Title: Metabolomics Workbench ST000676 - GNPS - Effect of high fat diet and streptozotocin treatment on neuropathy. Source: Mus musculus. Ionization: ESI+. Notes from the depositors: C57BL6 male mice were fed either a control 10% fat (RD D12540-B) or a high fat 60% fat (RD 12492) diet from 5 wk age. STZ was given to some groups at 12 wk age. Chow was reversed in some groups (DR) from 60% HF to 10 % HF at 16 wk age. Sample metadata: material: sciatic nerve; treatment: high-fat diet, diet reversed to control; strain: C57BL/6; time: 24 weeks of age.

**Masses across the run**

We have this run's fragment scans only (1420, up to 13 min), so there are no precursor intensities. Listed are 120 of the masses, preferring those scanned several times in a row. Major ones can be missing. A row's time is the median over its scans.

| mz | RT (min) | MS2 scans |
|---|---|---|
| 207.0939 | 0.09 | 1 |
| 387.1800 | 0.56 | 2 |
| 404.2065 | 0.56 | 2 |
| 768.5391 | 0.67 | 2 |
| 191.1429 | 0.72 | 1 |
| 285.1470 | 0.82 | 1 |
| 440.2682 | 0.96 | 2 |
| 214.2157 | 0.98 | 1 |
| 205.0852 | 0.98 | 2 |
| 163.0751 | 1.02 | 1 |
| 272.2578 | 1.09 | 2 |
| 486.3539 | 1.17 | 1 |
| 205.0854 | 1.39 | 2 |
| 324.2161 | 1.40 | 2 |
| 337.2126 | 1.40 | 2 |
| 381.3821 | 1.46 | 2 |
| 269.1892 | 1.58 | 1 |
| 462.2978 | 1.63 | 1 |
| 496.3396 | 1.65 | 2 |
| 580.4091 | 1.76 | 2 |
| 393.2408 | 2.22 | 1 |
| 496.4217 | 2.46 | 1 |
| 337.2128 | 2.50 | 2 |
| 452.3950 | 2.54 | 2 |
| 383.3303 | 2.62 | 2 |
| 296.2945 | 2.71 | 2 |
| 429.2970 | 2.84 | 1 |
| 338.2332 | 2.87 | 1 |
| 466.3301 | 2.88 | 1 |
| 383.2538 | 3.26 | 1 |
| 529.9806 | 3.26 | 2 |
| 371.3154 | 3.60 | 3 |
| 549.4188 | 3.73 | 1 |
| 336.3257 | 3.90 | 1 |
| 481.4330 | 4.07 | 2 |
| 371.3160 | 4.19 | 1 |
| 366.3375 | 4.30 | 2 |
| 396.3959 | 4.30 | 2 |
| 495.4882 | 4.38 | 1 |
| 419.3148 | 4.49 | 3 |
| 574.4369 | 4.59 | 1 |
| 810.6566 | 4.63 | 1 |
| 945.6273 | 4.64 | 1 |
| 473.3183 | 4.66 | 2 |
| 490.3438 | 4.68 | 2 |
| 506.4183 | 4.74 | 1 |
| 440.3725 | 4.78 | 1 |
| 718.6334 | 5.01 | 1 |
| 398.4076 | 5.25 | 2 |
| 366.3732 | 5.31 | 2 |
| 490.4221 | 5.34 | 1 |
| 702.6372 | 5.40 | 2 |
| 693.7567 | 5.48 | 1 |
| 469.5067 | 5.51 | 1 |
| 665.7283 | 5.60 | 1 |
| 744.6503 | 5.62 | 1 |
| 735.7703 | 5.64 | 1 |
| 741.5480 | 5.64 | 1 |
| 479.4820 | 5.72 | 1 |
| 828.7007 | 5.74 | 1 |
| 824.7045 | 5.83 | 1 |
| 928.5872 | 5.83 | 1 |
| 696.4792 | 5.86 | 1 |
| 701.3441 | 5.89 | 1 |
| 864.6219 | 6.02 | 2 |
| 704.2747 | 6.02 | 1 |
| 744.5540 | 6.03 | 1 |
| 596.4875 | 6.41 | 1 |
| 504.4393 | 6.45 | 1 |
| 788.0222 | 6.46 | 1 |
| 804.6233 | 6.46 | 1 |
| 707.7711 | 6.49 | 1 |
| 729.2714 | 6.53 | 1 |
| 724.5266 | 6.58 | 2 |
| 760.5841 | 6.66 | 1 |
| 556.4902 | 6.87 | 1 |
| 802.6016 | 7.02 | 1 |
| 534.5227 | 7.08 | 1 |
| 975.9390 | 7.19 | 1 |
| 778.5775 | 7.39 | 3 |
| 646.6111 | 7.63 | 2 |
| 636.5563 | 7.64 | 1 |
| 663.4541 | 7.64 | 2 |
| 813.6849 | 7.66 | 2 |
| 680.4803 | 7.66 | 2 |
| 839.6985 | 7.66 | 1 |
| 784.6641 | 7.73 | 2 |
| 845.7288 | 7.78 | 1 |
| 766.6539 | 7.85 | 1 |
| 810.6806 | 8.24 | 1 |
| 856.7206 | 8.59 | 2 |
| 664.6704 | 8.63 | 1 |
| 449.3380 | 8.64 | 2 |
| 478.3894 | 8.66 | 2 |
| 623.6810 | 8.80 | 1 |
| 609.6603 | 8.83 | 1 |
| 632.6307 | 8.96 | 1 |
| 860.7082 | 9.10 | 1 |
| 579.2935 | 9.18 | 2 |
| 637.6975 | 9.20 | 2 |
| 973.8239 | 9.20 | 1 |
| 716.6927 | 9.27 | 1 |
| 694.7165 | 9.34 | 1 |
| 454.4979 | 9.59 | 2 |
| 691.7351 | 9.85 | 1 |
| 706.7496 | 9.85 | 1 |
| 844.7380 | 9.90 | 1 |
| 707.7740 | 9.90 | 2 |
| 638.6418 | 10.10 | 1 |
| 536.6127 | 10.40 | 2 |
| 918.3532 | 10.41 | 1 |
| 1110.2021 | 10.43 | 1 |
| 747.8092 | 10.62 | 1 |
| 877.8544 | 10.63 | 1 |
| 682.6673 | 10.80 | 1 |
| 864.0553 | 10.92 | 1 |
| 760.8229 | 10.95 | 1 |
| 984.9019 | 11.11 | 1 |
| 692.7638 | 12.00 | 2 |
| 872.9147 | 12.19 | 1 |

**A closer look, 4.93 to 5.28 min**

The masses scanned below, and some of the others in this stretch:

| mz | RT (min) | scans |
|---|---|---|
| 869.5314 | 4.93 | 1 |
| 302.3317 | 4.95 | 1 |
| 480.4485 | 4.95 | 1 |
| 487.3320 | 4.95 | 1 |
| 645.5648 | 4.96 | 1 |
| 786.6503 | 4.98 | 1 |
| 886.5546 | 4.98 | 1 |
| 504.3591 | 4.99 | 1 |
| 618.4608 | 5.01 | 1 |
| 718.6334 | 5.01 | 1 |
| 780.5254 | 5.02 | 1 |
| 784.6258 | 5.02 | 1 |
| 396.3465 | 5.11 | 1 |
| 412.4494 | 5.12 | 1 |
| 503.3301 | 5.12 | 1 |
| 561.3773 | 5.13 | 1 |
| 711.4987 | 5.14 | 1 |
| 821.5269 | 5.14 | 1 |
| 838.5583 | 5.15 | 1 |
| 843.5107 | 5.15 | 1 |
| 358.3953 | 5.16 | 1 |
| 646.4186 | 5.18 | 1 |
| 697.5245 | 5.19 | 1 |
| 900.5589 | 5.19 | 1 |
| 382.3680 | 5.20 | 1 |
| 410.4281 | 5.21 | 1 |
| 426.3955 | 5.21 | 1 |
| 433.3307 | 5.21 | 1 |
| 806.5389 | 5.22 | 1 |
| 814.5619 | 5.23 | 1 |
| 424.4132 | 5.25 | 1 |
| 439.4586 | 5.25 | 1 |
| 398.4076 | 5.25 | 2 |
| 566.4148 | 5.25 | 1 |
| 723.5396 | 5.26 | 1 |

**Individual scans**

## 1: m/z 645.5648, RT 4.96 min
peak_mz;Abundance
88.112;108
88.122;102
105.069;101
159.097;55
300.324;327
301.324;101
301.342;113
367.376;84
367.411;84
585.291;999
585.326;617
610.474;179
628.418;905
Low-mass fragments fit 105.069 C8H9+, 88.112 C5H14N+.

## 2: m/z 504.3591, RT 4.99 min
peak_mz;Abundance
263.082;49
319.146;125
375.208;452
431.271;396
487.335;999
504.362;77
Mass differences fit NH3 to 487.335. Tentative composition C30H51NO3P+. This ion alone may not settle the call.

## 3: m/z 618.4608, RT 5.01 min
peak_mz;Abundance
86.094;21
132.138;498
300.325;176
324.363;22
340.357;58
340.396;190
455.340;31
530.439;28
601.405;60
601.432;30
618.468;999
Low-mass fragments fit 132.138 C7H18NO+.

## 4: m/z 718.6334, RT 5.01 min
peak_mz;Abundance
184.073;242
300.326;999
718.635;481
Ranked ion formulas (unconfirmed): C45H84NO5+ 0.70.

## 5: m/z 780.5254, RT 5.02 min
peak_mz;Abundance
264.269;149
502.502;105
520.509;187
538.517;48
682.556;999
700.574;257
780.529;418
Ion formula C40H78NO11S+; adduct and structure open. A better scan would help confirm this.

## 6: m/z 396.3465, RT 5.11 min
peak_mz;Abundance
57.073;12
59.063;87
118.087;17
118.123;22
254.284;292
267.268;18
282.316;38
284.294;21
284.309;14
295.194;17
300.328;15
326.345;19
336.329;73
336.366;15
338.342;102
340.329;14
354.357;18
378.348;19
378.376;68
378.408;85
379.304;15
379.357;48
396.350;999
Ion formula C24H46NO3+; adduct and structure open. A better scan would help confirm this.

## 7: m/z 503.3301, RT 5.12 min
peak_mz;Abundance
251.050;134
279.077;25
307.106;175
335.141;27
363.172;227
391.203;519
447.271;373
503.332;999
Tentatively bis(2,4-ditert-butylphenyl) ethyl phosphate, CCOP(=O)(Oc1ccc(C(C)(C)C)cc1C(C)(C)C)Oc1ccc(C(C)(C)C)cc1C(C)(C)C (C30H47O4P, [M+H]+). Class: Organic phosphoric acids and derivatives.
Structure candidates for C30H47O4P [M+H]+, most likely first: bis(2,4-ditert-butylphenyl) ethyl phosphate, CCOP(=O)(Oc1ccc(C(C)(C)C)cc1C(C)(C)C)Oc1ccc(C(C)(C)C)cc1C(C)(C)C: 0.64; none of these: 0.36

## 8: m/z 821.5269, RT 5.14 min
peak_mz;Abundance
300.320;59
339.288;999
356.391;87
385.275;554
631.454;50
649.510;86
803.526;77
Tentative composition C46H78O10P+.

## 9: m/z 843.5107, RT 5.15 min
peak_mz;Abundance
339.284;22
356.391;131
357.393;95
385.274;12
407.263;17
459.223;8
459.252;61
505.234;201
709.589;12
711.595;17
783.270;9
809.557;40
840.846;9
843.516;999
Ion formula C46H77NaO10P+; adduct and structure open. This ion alone may not settle the call.

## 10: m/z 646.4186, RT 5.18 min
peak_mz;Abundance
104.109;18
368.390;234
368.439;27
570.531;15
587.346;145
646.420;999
Mass differences fit C3H9N to 587.346. Tentatively the lipid LPC 24:0 (C32H66NO7P, [M+K]+). This ion alone may not settle the call.

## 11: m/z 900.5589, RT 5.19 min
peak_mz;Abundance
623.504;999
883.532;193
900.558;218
Mass differences fit NH3 to 883.532. Ion C47H83NO13P+, likely [M+NH4]+ of C47H79O13P; structure open.

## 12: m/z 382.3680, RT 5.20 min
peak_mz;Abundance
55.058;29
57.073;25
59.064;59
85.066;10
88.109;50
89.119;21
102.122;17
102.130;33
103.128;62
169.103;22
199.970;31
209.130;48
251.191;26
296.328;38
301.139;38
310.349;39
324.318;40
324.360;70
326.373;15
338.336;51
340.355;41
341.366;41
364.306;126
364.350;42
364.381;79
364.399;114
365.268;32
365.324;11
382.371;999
Tentative composition C24H48NO2+. A better scan would help confirm this.

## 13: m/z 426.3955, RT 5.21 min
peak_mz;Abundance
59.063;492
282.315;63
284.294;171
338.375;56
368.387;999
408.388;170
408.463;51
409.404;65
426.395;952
Ion formula C26H52NO3+; adduct and structure open. A better scan would help confirm this.

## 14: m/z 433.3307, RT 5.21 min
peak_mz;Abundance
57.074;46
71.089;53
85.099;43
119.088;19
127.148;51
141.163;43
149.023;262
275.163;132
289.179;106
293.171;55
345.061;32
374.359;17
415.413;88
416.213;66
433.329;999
Ion C27H45O4+, likely [M+H]+ of C27H44O4; structure open. Class: Benzene and substituted derivatives. A better scan would help confirm this.

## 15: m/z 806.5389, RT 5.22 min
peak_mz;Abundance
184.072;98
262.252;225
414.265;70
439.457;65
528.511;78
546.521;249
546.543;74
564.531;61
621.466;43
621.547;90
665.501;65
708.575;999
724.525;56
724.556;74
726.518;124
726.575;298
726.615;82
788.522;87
Tentatively the lipid SHexCer 36:2;O2 (C42H79NO11S, [M+H]+).

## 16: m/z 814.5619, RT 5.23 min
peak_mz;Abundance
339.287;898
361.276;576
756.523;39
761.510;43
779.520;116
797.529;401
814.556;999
Ion formula C44H81NO10P+; adduct and structure open. Class: Glycerophospholipids.

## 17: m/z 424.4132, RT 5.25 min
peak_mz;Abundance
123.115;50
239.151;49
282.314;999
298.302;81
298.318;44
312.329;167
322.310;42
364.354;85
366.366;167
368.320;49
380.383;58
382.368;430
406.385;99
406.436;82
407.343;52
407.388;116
Mass differences fit NH3 to 407.388, C3H6 to 382.368. Tentative composition C27H54NO2+.

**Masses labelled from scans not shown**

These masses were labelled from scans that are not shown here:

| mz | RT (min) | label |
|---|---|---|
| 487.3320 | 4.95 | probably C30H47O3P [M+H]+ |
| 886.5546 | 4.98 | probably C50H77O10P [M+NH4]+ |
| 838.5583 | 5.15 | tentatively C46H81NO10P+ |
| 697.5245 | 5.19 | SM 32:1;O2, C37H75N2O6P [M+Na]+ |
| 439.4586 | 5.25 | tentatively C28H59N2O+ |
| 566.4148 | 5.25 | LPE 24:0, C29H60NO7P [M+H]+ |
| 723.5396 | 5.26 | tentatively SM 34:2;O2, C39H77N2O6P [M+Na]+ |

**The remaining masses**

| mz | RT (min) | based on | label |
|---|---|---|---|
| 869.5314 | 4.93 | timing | probably [M+H]+ of the molecule that gives 886.5546 (C50H77O10P) |
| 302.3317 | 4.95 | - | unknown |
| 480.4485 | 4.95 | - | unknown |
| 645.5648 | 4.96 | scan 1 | unknown |
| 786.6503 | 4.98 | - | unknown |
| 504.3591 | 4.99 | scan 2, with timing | probably [M+NH4]+ of the molecule that gives 487.3320 (C30H47O3P) |
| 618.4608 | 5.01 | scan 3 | unknown |
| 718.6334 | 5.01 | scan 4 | unknown |
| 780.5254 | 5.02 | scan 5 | probably C40H78NO11S+ |
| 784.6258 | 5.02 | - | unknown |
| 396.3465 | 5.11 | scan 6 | probably C24H46NO3+ |
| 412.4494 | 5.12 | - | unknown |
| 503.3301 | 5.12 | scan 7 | tentatively bis(2,4-ditert-butylphenyl) ethyl phosphate, C30H47O4P [M+H]+, usually a lab contaminant |
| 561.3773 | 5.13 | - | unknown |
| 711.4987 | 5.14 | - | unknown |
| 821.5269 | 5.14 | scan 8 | tentatively C46H78O10P+ |
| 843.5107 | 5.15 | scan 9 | probably C46H77NaO10P+ |
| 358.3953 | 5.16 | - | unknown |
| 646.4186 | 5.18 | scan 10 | tentatively LPC 24:0, C32H66NO7P [M+K]+ |
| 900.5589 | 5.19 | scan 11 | probably C47H79O13P [M+NH4]+ |
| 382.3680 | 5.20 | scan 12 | tentatively C24H48NO2+ |
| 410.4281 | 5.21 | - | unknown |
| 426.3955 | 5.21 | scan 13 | probably C26H52NO3+ |
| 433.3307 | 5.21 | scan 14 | probably C27H44O4 [M+H]+ |
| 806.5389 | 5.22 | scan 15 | tentatively SHexCer 36:2;O2, C42H79NO11S [M+H]+ |
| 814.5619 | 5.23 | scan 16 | C44H81NO10P+ |
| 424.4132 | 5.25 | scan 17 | tentatively C27H54NO2+ |
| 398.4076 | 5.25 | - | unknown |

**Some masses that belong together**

- At 4.95 min, 2 masses probably come from one molecule, C30H47O3P: 487.3320 [M+H]+ and 504.3591 [M+NH4]+.
- At 4.98 min, 2 masses probably come from one molecule, C50H77O10P: 886.5546 [M+NH4]+ and 869.5314 [M+H]+.